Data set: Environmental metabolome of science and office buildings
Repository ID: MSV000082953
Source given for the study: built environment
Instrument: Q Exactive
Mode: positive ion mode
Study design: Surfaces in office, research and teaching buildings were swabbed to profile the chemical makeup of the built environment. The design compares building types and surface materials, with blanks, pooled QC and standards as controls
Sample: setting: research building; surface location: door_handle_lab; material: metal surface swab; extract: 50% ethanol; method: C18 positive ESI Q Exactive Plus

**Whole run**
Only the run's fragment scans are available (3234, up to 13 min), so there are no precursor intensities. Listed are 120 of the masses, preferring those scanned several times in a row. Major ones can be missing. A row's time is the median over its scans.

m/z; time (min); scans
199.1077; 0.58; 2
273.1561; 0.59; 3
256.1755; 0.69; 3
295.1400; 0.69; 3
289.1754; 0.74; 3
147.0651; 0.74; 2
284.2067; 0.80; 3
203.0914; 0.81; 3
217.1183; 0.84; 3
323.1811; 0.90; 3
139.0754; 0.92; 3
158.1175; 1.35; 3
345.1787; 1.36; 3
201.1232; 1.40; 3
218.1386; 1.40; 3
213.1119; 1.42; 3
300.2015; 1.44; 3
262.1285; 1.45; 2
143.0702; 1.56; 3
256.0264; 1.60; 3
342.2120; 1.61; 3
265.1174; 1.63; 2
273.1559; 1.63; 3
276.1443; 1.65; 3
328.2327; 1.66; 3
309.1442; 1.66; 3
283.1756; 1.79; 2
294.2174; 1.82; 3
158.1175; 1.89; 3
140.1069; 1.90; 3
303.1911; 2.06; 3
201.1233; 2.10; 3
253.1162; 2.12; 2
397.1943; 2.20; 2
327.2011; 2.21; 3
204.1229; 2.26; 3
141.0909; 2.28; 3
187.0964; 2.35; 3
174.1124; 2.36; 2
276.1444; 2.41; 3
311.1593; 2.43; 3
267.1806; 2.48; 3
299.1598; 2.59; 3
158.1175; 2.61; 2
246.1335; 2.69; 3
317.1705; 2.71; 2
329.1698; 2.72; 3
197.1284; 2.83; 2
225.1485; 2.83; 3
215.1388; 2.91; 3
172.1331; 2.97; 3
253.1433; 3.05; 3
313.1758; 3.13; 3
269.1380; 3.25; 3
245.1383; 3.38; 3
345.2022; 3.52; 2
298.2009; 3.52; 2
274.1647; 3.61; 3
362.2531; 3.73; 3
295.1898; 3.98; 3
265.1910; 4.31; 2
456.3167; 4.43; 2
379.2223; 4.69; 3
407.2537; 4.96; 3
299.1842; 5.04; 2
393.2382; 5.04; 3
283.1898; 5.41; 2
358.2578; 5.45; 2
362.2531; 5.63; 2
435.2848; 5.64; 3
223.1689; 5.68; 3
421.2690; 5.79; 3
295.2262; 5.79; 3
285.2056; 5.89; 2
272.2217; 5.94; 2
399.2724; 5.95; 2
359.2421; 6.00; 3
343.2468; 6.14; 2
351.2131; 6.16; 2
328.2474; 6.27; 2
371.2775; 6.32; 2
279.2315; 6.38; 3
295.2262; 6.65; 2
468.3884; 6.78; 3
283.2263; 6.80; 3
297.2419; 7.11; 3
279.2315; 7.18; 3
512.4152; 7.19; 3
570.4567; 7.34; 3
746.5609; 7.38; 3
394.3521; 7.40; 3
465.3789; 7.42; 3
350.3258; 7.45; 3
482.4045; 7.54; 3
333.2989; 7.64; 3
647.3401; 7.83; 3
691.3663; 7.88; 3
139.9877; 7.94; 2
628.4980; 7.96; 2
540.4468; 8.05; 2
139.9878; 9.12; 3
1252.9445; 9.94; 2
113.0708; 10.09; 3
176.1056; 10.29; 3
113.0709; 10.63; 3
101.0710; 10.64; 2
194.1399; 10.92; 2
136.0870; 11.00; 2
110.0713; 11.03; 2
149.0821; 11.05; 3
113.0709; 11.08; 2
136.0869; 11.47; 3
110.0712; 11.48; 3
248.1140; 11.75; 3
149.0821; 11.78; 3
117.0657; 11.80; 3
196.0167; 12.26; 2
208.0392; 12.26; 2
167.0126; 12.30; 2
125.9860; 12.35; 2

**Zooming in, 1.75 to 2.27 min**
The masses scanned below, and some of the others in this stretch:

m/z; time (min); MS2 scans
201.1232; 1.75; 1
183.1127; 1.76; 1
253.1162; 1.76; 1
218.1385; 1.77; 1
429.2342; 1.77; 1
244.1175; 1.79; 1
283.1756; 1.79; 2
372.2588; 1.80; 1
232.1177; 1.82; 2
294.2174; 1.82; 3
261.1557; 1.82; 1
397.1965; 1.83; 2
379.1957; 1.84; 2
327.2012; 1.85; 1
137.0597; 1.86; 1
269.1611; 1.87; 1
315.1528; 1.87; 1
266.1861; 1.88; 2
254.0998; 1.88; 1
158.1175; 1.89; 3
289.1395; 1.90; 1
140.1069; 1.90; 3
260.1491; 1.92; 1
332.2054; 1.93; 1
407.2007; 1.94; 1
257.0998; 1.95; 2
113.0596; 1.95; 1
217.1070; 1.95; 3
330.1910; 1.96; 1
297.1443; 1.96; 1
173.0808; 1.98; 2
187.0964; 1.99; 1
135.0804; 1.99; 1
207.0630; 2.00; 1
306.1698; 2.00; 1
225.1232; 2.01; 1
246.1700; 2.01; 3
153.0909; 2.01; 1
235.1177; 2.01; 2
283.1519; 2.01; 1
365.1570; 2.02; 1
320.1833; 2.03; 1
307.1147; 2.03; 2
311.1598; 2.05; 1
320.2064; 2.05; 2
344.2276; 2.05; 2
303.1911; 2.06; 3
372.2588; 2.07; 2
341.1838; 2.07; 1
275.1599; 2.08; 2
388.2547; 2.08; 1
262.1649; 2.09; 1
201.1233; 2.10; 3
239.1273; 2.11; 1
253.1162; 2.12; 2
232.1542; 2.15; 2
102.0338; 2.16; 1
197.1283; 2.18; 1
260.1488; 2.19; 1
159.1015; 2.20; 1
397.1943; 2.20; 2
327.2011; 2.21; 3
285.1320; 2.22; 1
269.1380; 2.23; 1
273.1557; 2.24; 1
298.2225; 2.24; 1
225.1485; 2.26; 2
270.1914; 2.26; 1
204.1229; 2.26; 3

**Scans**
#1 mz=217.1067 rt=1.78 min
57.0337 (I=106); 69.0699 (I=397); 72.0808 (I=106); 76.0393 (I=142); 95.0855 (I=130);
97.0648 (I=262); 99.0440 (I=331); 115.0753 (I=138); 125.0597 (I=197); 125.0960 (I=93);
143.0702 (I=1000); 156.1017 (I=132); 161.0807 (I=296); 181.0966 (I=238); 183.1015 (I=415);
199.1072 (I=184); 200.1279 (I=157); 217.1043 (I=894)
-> Small ions: 161.0807 C7H13O4+, 156.1017 C8H14NO2+, 143.0702 C7H11O3+, 125.0960 C8H13O+, 125.0597 C7H9O2+, 115.0753 C6H11O2+, 99.0440 C5H7O2+, 97.0648 C6H9O+, 95.0855 C7H11+, 72.0808 C4H10N+, 69.0699 C5H9+, 57.0337 C3H5O+.

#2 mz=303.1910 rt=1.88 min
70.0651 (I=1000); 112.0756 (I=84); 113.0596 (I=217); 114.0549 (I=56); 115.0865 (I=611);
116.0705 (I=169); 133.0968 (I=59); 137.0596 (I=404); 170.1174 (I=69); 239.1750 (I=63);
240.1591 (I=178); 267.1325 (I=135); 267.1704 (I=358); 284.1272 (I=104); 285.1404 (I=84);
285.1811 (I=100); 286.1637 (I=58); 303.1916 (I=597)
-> Tentatively 9-[[(1S)-4-amino-1-carboxybutyl]amino]-9-oxononanoic acid, NCCCC(NC(=O)CCCCCCCC(=O)O)C(=O)O or a related isomer (C14H26N2O5, [M+H]+). Class: Carboxylic acids and derivatives.
Structure candidates for C14H26N2O5 [M+H]+, most likely first: 9-[[(1S)-4-amino-1-carboxybutyl]amino]-9-oxononanoic acid, NCCCC(NC(=O)CCCCCCCC(=O)O)C(=O)O, p=0.32; something else, p=0.68
Assigned peaks: 70.0651 C4H8N+; 112.0756 C6H10NO+; 113.0596 C6H9O2+; 114.0549 C5H8NO2+; 115.0865 C5H11N2O+; 116.0705 C5H10NO2+; 133.0968 C5H13N2O2+; 137.0596 C8H9O2+; 170.1174 C9H16NO2+; 239.1750 C13H23N2O2+ (CH2O2 + H2O lost); 240.1591 C13H22NO3+ (CH5NO2 lost); 267.1704 C14H23N2O3+ (2 H2O lost); 285.1811 C14H25N2O4+ (H2O lost); 286.1637 C14H24NO5+ (NH3 lost); 303.1916 precursor

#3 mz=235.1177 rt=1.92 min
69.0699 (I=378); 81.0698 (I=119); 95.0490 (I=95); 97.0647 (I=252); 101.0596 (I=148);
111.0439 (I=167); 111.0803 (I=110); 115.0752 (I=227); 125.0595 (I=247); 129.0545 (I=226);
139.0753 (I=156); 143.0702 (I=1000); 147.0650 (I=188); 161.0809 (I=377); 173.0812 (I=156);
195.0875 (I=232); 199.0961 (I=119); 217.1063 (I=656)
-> C10H19O6+; most likely C10H18O6 as [M+H]+. No structure assigned.
Structure candidates for C10H18O6 [M+H]+, most likely first: 7-(2,3-dihydroxypropoxy)-7-oxoheptanoic acid, O=C(O)CCCCCC(=O)OCC(O)CO (in silico), p=0.11; O=C(O)CCCCCC(=O)OC(CO)CO (in silico), p=0.03; something else, p=0.86
Assigned peaks: 69.0699 C5H9+; 81.0698 C6H9+; 95.0490 C6H7O+; 97.0647 C6H9O+; 101.0596 C5H9O2+; 111.0439 C6H7O2+; 111.0803 C7H11O+; 115.0752 C6H11O2+; 125.0595 C7H9O2+; 129.0545 C6H9O3+; 139.0753 C8H11O2+; 143.0702 C7H11O3+ (C3H8O3 lost); 147.0650 C6H11O4+ (C4H8O2 lost); 161.0809 C7H13O4+ (C3H6O2 lost); 173.0812 C8H13O4+ (C2H6O2 lost); 199.0961 C10H15O4+ (2 H2O lost); 217.1063 C10H17O5+ (H2O lost)

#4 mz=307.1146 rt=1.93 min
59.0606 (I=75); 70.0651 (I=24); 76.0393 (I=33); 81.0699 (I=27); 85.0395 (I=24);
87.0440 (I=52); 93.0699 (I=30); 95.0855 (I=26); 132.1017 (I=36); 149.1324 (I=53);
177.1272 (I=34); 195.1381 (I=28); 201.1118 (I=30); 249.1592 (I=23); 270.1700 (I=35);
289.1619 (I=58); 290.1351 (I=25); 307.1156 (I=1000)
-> Small ions: 149.1324 C11H17+, 132.1017 C6H14NO2+, 95.0855 C7H11+, 93.0699 C7H9+, 87.0440 C4H7O2+, 85.0395 C3H5N2O+, 81.0699 C6H9+, 76.0393 C2H6NO2+, 70.0651 C4H8N+, 59.0606 C2H7N2+. Commonly read as 70.0651 (proline immonium), though other structures fit.

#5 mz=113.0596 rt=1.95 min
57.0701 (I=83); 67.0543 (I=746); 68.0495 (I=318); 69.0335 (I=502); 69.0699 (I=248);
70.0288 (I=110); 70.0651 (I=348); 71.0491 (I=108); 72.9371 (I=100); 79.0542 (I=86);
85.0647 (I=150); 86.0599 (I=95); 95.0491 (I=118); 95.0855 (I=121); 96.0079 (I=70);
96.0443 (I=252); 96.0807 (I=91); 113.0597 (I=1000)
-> Precursor loses H2O to 95.0491, CO to 85.0647, CO2 to 69.0699, CH2O2 to 67.0543. Small ions: 95.0491 C6H7O+, 85.0647 C5H9O+, 79.0542 C6H7+, 71.0491 C4H7O+, 70.0288 C3H4NO+, 69.0699 C5H9+, 69.0335 C4H5O+, 68.0495 C4H6N+, 67.0543 C5H7+, 57.0701 C4H9+.

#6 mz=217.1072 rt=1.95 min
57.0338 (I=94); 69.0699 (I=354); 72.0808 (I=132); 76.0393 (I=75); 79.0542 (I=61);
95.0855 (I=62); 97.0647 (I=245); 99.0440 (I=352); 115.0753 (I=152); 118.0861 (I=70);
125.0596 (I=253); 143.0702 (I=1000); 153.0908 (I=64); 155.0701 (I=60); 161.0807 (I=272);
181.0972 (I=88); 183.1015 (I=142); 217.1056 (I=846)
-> Ion formula probably C10H17O5+.
Assigned peaks: 57.0338 C3H5O+; 69.0699 C5H9+; 79.0542 C6H7+; 95.0855 C7H11+; 97.0647 C6H9O+; 99.0440 C5H7O2+; 115.0753 C6H11O2+; 125.0596 C7H9O2+ (C3H8O3 lost); 143.0702 C7H11O3+ (C3H6O2 lost); 153.0908 C9H13O2+ (CH2O2 + H2O lost); 155.0701 C8H11O3+ (C2H6O2 lost); 161.0807 C7H13O4+ (C3H4O lost); 217.1056 precursor

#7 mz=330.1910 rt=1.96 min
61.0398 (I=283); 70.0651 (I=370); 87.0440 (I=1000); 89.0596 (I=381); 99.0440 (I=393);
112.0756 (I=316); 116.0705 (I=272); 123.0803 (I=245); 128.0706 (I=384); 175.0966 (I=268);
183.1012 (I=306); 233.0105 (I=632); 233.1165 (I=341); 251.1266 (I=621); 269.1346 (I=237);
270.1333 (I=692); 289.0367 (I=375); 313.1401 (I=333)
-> Ion formula probably C16H28NO6+.
Assigned peaks: 70.0651 C4H8N+; 87.0440 C4H7O2+; 89.0596 C4H9O2+; 99.0440 C5H7O2+; 112.0756 C6H10NO+; 116.0705 C5H10NO2+; 123.0803 C8H11O+; 128.0706 C6H10NO2+; 175.0966 C8H15O4+; 183.1012 C10H15O3+; 233.1165 C14H17O3+; 251.1266 C14H19O4+; 270.1333 C13H20NO5+ (C3H8O lost)

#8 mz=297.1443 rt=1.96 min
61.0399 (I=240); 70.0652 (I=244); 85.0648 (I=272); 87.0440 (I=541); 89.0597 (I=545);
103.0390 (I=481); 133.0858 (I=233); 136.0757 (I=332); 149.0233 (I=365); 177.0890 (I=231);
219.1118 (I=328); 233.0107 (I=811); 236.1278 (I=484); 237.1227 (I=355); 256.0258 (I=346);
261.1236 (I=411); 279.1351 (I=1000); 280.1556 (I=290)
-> Precursor loses 2 H2O to 261.1236, C2H4O2 to 237.1227. Small ions: 136.0757 C8H10NO+, 133.0858 C6H13O3+, 103.0390 C4H7O3+, 89.0597 C4H9O2+, 87.0440 C4H7O2+, 85.0648 C5H9O+, 70.0652 C4H8N+. Commonly read as 136.0757 (tyrosine immonium), 133.0858 (polyethylene glycol unit), 89.0597 (polyethylene glycol unit), though other structures fit.

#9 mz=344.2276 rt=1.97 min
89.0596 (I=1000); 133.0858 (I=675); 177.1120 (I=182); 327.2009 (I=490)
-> heptaethylene glycol, OCCOCCOCCOCCOCCOCCOCCO; C14H30O8, [M+NH4]+. No standard was run. Class: Organooxygen compounds.
Structure candidates for C14H30O8 [M+NH4]+, most likely first: heptaethylene glycol, OCCOCCOCCOCCOCCOCCOCCO, p=0.96; something else, p=0.04
Assigned peaks: 89.0596 C4H9O2+; 133.0858 C6H13O3+; 177.1120 C8H17O4+; 327.2009 C14H31O8+ (NH3 lost)

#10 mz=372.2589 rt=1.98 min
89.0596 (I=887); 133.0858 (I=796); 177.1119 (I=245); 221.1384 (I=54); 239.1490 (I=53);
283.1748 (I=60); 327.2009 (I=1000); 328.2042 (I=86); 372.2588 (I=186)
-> C16H38NO8+; most likely C16H34O8 as [M+NH4]+. No structure assigned. Class: Organooxygen compounds.
Structure candidates for C16H34O8 [M+NH4]+, most likely first: CCOCCOCCOCCOCCOCCOCCOCCO, p=0.20; something else, p=0.80
Assigned peaks: 89.0596 C4H9O2+; 133.0858 C6H13O3+; 177.1119 C8H17O4+; 239.1490 C10H23O6+; 283.1748 C12H27O7+ (C4H11NO lost); 327.2009 C14H31O8+ (C2H7N lost); 372.2588 precursor

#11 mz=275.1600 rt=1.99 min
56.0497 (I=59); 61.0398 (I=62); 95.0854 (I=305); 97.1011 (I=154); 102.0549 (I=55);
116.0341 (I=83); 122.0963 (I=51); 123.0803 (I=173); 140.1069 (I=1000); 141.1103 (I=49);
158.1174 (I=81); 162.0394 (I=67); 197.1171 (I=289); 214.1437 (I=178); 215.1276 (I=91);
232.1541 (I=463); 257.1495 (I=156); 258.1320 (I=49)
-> C12H23N2O5+; most likely C12H22N2O5 as [M+H]+. No structure assigned.
Assigned peaks: 56.0497 C3H6N+; 95.0854 C7H11+; 97.1011 C7H13+; 102.0549 C4H8NO2+; 116.0341 C4H6NO3+; 122.0963 C8H12N+; 123.0803 C8H11O+; 140.1069 C8H14NO+; 158.1174 C8H16NO2+; 162.0394 C5H8NO5+; 197.1171 C11H17O3+ (CH6N2O2 lost); 214.1437 C11H20NO3+ (CH3NO2 lost); 215.1276 C11H19O4+ (CH4N2O lost); 232.1541 C11H22NO4+ (HNCO lost); 257.1495 C12H21N2O4+ (H2O lost)

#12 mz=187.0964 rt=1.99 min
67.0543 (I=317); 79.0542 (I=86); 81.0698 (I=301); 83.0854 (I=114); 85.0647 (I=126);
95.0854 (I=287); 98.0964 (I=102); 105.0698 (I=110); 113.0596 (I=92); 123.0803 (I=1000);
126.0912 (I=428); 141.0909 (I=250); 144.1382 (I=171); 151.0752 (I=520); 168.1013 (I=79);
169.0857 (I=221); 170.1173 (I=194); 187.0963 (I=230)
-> C9H15O4+; most likely C9H14O4 as [M+H]+. No structure assigned.
Assigned peaks: 67.0543 C5H7+; 79.0542 C6H7+; 81.0698 C6H9+; 83.0854 C6H11+; 85.0647 C5H9O+; 95.0854 C7H11+ (C2H4O4 lost); 105.0698 C8H9+; 113.0596 C6H9O2+ (C3H6O2 lost); 123.0803 C8H11O+ (CH2O2 + H2O lost); 141.0909 C8H13O2+ (CH2O2 lost); 151.0752 C9H11O2+ (2 H2O lost); 169.0857 C9H13O3+ (H2O lost); 187.0963 precursor

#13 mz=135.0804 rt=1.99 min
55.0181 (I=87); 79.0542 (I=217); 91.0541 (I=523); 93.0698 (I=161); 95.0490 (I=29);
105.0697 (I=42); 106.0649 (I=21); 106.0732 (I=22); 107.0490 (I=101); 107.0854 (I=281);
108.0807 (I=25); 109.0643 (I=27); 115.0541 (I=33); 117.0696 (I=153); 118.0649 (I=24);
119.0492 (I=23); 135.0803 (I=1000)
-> The ion is C9H11O+.
Assigned peaks: 55.0181 C3H3O+ (C6H8 lost); 79.0542 C6H7+ (C3H4O lost); 91.0541 C7H7+ (C2H4O lost); 93.0698 C7H9+ (C2H2O lost); 95.0490 C6H7O+ (C3H4 lost); 105.0697 C8H9+ (CH2O lost); 107.0490 C7H7O+ (C2H4 lost); 107.0854 C8H11+ (CO lost); 109.0643 C7H9O+ (C2H2 lost); 117.0696 C9H9+ (H2O lost); 119.0492 C8H7O+ (CH4 lost); 135.0803 precursor

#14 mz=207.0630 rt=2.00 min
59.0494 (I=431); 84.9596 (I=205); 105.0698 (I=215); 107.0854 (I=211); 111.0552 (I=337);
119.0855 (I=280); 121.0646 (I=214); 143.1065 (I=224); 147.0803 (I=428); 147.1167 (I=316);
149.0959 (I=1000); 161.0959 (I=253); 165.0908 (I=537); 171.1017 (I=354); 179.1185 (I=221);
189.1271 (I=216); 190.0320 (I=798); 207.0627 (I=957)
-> Ion formula probably C9H12NaO4+. This ion alone may not settle the call.

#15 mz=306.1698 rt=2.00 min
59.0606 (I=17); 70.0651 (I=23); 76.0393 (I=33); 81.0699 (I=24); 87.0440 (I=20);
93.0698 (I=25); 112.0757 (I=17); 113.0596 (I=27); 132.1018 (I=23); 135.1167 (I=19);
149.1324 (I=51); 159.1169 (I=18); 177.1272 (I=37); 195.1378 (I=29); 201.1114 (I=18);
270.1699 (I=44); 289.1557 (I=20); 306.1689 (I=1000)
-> Ion formula probably C17H24NO4+.
Assigned peaks: 70.0651 C4H8N+; 76.0393 C2H6NO2+; 81.0699 C6H9+; 87.0440 C4H7O2+; 93.0698 C7H9+; 112.0757 C6H10NO+; 113.0596 C6H9O2+; 132.1018 C6H14NO2+; 135.1167 C10H15+; 149.1324 C11H17+; 159.1169 C12H15+; 177.1272 C12H17O+; 195.1378 C12H19O2+; 201.1114 C10H17O4+; 306.1689 precursor

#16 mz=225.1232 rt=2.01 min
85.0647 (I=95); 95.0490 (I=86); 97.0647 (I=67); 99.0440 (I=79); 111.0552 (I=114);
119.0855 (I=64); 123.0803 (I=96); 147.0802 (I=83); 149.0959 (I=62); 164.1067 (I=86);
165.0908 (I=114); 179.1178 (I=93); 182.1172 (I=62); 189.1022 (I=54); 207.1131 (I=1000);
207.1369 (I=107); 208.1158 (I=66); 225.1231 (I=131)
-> C11H17N2O3+; most likely C11H16N2O3 as [M+H]+. No structure assigned.
Assigned peaks: 85.0647 C5H9O+; 95.0490 C6H7O+; 97.0647 C6H9O+; 99.0440 C5H7O2+; 111.0552 C5H7N2O+; 119.0855 C9H11+; 123.0803 C8H11O+; 147.0802 C10H11O+ (CH6N2O2 lost); 149.0959 C10H13O+ (CH4N2O2 lost); 164.1067 C10H14NO+ (CH3NO2 lost); 165.0908 C10H13O2+ (CH4N2O lost); 179.1178 C10H15N2O+ (CH2O2 lost); 182.1172 C10H16NO2+ (HNCO lost); 189.1022 C11H13N2O+ (2 H2O lost); 207.1131 C11H15N2O2+ (H2O lost); 225.1231 precursor

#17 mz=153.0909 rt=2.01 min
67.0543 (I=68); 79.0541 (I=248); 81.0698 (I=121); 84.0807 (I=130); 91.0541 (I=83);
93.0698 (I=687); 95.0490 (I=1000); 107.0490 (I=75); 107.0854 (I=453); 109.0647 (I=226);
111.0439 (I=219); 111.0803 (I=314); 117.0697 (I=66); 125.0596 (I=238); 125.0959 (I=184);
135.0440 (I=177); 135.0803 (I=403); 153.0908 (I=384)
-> Precursor loses H2O to 135.0803, C2H2O to 111.0803, CH2O2 to 107.0854, C2H4O2 to 93.0698. Small ions: 135.0803 C9H11O+, 125.0959 C8H13O+, 125.0596 C7H9O2+, 111.0803 C7H11O+, 111.0439 C6H7O2+, 109.0647 C7H9O+, 107.0854 C8H11+, 107.0490 C7H7O+, 95.0490 C6H7O+, 93.0698 C7H9+, 91.0541 C7H7+, 84.0807 C5H10N+, 81.0698 C6H9+, 79.0541 C6H7+, 67.0543 C5H7+.

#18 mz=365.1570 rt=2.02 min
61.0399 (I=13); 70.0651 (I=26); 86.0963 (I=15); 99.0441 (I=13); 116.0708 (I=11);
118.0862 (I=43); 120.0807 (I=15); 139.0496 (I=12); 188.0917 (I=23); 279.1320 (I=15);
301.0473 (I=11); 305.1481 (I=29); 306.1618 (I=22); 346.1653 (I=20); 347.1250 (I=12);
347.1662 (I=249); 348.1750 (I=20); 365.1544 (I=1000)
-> Comes out with scan 9, and the two masses fit one molecule, C14H30O8, as [M+NH4]+ there and [M+K]+ here. Going by this scan only: Ion formula probably C15H21N6O5+. This spectrum alone may not be enough to confirm it.

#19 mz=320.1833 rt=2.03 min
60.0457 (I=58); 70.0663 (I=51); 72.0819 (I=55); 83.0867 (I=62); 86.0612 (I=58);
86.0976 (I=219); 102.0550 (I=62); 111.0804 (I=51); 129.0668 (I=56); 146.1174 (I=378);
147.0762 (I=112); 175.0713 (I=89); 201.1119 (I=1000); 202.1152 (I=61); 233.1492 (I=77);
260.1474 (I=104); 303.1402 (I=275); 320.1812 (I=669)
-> Small ions: 147.0762 C5H11N2O3+, 146.1174 C7H16NO2+, 111.0804 C7H11O+, 102.0550 C4H8NO2+.

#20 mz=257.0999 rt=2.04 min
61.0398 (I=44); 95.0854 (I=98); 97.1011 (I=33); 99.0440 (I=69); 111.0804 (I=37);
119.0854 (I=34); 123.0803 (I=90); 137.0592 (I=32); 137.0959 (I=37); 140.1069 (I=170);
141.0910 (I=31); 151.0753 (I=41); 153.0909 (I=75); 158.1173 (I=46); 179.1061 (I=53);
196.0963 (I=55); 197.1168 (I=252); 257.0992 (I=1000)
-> Appears at about the same time as scan 3, and the two masses fit one molecule, C10H18O6, as [M+H]+ there and [M+Na]+ here. So this ion is probably C10H18NaO6+.

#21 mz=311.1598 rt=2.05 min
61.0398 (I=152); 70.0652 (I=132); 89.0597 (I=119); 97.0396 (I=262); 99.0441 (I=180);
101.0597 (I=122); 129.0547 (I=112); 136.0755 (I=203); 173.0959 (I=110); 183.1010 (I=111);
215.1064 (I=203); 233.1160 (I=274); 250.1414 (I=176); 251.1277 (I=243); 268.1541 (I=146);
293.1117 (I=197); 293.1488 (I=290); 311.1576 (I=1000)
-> Precursor loses H2O to 293.1488, HNCO to 268.1541. Small ions: 136.0755 C8H10NO+, 129.0547 C6H9O3+, 101.0597 C5H9O2+, 99.0441 C5H7O2+, 97.0396 C4H5N2O+, 89.0597 C4H9O2+, 70.0652 C4H8N+. Commonly read as 136.0755 (tyrosine immonium), 89.0597 (polyethylene glycol unit), 70.0652 (proline immonium), though other structures fit.

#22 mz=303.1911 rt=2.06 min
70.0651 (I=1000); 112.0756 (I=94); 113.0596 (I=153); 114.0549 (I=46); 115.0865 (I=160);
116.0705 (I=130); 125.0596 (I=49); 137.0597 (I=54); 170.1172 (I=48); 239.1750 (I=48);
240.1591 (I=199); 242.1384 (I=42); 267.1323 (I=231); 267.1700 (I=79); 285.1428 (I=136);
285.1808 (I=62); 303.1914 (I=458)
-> Tentatively 9-[[(1S)-4-amino-1-carboxybutyl]amino]-9-oxononanoic acid, NCCCC(NC(=O)CCCCCCCC(=O)O)C(=O)O or a related isomer (C14H26N2O5, [M+H]+). Class: Carboxylic acids and derivatives.
Structure candidates for C14H26N2O5 [M+H]+, most likely first: 9-[[(1S)-4-amino-1-carboxybutyl]amino]-9-oxononanoic acid, NCCCC(NC(=O)CCCCCCCC(=O)O)C(=O)O, p=0.32; something else, p=0.68
Assigned peaks: 70.0651 C4H8N+; 112.0756 C6H10NO+; 113.0596 C6H9O2+; 114.0549 C5H8NO2+; 115.0865 C5H11N2O+; 116.0705 C5H10NO2+; 125.0596 C7H9O2+; 137.0597 C8H9O2+; 170.1172 C9H16NO2+; 239.1750 C13H23N2O2+ (CH2O2 + H2O lost); 240.1591 C13H22NO3+ (CH5NO2 lost); 242.1384 C12H20NO4+ (C2H7NO lost); 267.1700 C14H23N2O3+ (2 H2O lost); 285.1808 C14H25N2O4+ (H2O lost); 303.1914 precursor

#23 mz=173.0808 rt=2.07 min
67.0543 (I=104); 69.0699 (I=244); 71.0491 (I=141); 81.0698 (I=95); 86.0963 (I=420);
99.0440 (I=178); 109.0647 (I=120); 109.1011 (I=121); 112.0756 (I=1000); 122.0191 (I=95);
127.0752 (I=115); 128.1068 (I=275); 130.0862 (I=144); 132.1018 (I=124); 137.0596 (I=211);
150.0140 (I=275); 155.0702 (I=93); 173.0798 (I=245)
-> Precursor loses 2 H2O to 137.0596, CH2O2 to 127.0752, CH2O2 + H2O to 109.0647. Small ions: 155.0702 C8H11O3+, 127.0752 C7H11O2+, 112.0756 C6H10NO+, 109.0647 C7H9O+, 99.0440 C5H7O2+, 81.0698 C6H9+, 71.0491 C4H7O+, 69.0699 C5H9+, 67.0543 C5H7+.

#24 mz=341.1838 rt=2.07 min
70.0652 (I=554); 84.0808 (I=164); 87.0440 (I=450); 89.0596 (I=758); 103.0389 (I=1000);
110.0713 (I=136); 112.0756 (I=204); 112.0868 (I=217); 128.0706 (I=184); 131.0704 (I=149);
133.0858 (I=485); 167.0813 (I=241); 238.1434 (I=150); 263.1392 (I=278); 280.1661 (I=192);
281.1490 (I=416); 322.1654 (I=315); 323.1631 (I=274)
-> Small ions: 167.0813 C8H11N2O2+, 133.0858 C6H13O3+, 131.0704 C6H11O3+, 128.0706 C6H10NO2+, 112.0868 C5H10N3+, 112.0756 C6H10NO+, 110.0713 C5H8N3+, 103.0389 C4H7O3+, 89.0596 C4H9O2+, 87.0440 C4H7O2+, 84.0808 C5H10N+, 70.0652 C4H8N+. Commonly read as 133.0858 (polyethylene glycol unit), 89.0596 (polyethylene glycol unit), 84.0808 (lysine or pipecolate immonium), though other structures fit.

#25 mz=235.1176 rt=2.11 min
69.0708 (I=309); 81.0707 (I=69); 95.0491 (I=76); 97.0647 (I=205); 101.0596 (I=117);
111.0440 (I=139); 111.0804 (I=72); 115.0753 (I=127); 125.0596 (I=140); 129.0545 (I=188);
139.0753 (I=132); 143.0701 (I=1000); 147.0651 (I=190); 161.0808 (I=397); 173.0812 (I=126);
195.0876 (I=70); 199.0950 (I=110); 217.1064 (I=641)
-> C10H19O6+; most likely C10H18O6 as [M+H]+. No structure assigned.
Structure candidates for C10H18O6 [M+H]+, most likely first: 7-(2,3-dihydroxypropoxy)-7-oxoheptanoic acid, O=C(O)CCCCCC(=O)OCC(O)CO (in silico), p=0.11; O=C(O)CCCCCC(=O)OC(CO)CO (in silico), p=0.03; something else, p=0.86
Assigned peaks: 81.0707 C6H9+; 95.0491 C6H7O+; 97.0647 C6H9O+; 101.0596 C5H9O2+; 111.0440 C6H7O2+; 111.0804 C7H11O+; 115.0753 C6H11O2+; 125.0596 C7H9O2+; 129.0545 C6H9O3+; 139.0753 C8H11O2+; 143.0701 C7H11O3+ (C3H8O3 lost); 147.0651 C6H11O4+ (C4H8O2 lost); 161.0808 C7H13O4+ (C3H6O2 lost); 173.0812 C8H13O4+ (C2H6O2 lost); 217.1064 C10H17O5+ (H2O lost)

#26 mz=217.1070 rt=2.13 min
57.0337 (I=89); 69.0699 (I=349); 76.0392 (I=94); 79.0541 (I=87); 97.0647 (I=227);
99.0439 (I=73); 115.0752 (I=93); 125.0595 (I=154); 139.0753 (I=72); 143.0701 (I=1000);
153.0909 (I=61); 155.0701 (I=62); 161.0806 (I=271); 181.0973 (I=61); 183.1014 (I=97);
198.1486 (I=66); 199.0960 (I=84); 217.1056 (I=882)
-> Ion formula probably C10H17O5+.
Assigned peaks: 57.0337 C3H5O+; 69.0699 C5H9+; 79.0541 C6H7+; 97.0647 C6H9O+; 99.0439 C5H7O2+; 115.0752 C6H11O2+; 125.0595 C7H9O2+ (C3H8O3 lost); 139.0753 C8H11O2+ (C2H6O3 lost); 143.0701 C7H11O3+ (C3H6O2 lost); 153.0909 C9H13O2+ (CH2O2 + H2O lost); 155.0701 C8H11O3+ (C2H6O2 lost); 161.0806 C7H13O4+ (C3H4O lost); 199.0960 C10H15O4+ (H2O lost); 217.1056 precursor

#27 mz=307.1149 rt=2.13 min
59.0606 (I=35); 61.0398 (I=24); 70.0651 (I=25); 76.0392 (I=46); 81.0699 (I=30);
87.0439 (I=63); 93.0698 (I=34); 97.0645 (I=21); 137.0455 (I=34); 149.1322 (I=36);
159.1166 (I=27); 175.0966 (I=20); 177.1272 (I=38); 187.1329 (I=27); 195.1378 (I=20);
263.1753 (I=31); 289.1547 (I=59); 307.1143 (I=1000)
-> Small ions: 149.1322 C11H17+, 137.0455 C5H5N4O+, 97.0645 C6H9O+, 93.0698 C7H9+, 87.0439 C4H7O2+, 81.0699 C6H9+, 76.0392 C2H6NO2+, 70.0651 C4H8N+, 59.0606 C2H7N2+. Commonly read as 70.0651 (proline immonium), though other structures fit.

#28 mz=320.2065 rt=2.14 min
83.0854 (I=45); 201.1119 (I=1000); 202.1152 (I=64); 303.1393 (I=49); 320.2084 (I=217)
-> Ion formula probably C15H30NO6+. This scan alone may not settle the call.
Assigned peaks: 83.0854 C6H11+; 201.1119 C10H17O4+; 320.2084 precursor

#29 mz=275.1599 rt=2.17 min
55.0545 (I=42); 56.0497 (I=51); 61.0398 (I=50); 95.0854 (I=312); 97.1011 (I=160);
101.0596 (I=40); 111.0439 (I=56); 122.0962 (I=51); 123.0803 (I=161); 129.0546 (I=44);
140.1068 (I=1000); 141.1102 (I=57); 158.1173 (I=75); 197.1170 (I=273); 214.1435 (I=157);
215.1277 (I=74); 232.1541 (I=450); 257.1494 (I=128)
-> C12H23N2O5+; most likely C12H22N2O5 as [M+H]+. No structure assigned.
Assigned peaks: 55.0545 C4H7+; 56.0497 C3H6N+; 95.0854 C7H11+; 97.1011 C7H13+; 101.0596 C5H9O2+; 111.0439 C6H7O2+; 122.0962 C8H12N+; 123.0803 C8H11O+; 129.0546 C6H9O3+; 140.1068 C8H14NO+; 158.1173 C8H16NO2+; 197.1170 C11H17O3+ (CH6N2O2 lost); 214.1435 C11H20NO3+ (CH3NO2 lost); 215.1277 C11H19O4+ (CH4N2O lost); 232.1541 C11H22NO4+ (HNCO lost); 257.1494 C12H21N2O4+ (H2O lost)

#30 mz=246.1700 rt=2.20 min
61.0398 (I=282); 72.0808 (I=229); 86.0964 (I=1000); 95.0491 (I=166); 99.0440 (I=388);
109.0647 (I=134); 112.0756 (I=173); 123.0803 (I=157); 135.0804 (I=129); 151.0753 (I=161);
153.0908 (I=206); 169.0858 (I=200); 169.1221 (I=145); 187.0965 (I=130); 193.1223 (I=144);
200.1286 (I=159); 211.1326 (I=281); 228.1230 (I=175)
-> The ion is C12H24NO4+.
Assigned peaks: 95.0491 C6H7O+; 99.0440 C5H7O2+; 109.0647 C7H9O+; 123.0803 C8H11O+; 135.0804 C9H11O+; 151.0753 C9H11O2+; 153.0908 C9H13O2+; 169.0858 C9H13O3+; 169.1221 C10H17O2+ (C2H7NO2 lost); 187.0965 C9H15O4+ (C3H9N lost); 193.1223 C12H17O2+ (2 H2O + NH3 lost); 200.1286 C10H18NO3+ (C2H6O lost); 211.1326 C12H19O3+ (H2O + NH3 lost)

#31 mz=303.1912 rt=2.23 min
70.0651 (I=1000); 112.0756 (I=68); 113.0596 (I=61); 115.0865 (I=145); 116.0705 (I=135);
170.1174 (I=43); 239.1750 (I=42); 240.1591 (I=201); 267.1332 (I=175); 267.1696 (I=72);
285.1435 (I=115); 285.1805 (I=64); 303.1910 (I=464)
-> Tentatively 9-[[(1S)-4-amino-1-carboxybutyl]amino]-9-oxononanoic acid, NCCCC(NC(=O)CCCCCCCC(=O)O)C(=O)O or a related isomer (C14H26N2O5, [M+H]+). Class: Carboxylic acids and derivatives.
Structure candidates for C14H26N2O5 [M+H]+, most likely first: 9-[[(1S)-4-amino-1-carboxybutyl]amino]-9-oxononanoic acid, NCCCC(NC(=O)CCCCCCCC(=O)O)C(=O)O, p=0.32; something else, p=0.68
Assigned peaks: 70.0651 C4H8N+; 112.0756 C6H10NO+; 113.0596 C6H9O2+; 115.0865 C5H11N2O+; 116.0705 C5H10NO2+; 170.1174 C9H16NO2+; 239.1750 C13H23N2O2+ (CH2O2 + H2O lost); 240.1591 C13H22NO3+ (CH5NO2 lost); 267.1696 C14H23N2O3+ (2 H2O lost); 285.1805 C14H25N2O4+ (H2O lost); 303.1910 precursor

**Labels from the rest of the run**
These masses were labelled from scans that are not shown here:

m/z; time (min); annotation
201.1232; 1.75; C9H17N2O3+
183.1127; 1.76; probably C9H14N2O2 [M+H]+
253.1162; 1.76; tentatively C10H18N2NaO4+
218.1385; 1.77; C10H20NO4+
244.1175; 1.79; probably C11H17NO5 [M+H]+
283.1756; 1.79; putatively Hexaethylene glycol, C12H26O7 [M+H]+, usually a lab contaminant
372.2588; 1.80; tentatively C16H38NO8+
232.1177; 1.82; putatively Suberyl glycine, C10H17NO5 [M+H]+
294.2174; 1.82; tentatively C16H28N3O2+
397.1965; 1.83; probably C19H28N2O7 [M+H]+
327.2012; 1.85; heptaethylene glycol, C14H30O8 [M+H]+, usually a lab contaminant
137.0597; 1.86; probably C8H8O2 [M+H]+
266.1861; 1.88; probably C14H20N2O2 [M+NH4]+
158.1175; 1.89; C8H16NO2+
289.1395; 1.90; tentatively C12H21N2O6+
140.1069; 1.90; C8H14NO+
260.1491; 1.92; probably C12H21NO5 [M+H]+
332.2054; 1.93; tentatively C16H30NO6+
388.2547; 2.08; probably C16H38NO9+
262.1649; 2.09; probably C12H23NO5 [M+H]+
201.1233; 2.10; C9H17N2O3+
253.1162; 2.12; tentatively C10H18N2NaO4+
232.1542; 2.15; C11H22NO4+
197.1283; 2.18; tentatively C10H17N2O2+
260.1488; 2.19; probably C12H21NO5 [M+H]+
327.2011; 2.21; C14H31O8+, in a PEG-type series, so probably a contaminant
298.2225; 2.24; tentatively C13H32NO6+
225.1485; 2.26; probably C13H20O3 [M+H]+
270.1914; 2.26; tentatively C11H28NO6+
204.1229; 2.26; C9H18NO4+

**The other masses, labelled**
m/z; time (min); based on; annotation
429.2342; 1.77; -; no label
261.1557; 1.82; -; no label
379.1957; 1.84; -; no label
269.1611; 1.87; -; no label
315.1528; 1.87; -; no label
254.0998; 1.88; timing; probably [M+Na]+ of the molecule that gives 232.1177 (putatively Suberyl glycine)
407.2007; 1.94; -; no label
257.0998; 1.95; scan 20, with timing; probably [M+Na]+ of the molecule that gives 235.1177 (C10H18O6)
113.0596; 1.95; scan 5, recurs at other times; no label (perhaps background, or a peak's tail)
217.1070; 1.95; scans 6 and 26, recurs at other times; tentatively C10H17O5+ (perhaps background, or a peak's tail)
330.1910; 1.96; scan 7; tentatively C16H28NO6+
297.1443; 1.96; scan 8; no label
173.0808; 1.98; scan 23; no label
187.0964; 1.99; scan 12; probably C9H14O4 [M+H]+
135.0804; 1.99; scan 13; C9H11O+
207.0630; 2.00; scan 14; tentatively C9H12NaO4+
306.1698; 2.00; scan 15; tentatively C17H24NO4+
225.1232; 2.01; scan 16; probably C11H16N2O3 [M+H]+
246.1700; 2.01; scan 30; C12H24NO4+
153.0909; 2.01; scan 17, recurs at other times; no label (perhaps background, or a peak's tail)
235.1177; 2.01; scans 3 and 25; probably C10H18O6 [M+H]+
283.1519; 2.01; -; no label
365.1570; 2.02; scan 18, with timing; tentatively C15H21N6O5+, though it may just be [M+K]+ of the molecule that gives 344.2276 (heptaethylene glycol), usually a lab contaminant
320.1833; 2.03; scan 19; no label
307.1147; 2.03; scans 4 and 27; no label
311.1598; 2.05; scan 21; no label
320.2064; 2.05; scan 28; tentatively C15H30NO6+
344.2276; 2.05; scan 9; heptaethylene glycol, C14H30O8 [M+NH4]+, usually a lab contaminant
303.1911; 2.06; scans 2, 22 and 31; tentatively 9-[[(1S)-4-amino-1-carboxybutyl]amino]-9-oxononanoic acid or an isomer, C14H26N2O5 [M+H]+
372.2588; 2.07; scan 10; probably C16H34O8 [M+NH4]+
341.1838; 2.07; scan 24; no label
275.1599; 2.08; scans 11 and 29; probably C12H22N2O5 [M+H]+
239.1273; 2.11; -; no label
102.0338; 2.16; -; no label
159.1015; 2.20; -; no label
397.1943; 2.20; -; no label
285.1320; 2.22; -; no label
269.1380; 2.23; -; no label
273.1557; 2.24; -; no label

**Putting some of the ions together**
- At 1.82 min, 2 masses probably come from one molecule, putatively Suberyl glycine (C10H17NO5): 232.1177 [M+H]+ and 254.0998 [M+Na]+.
- At 2.01 min, 2 masses probably come from one molecule, C10H18O6: 235.1177 [M+H]+ and 257.0998 [M+Na]+.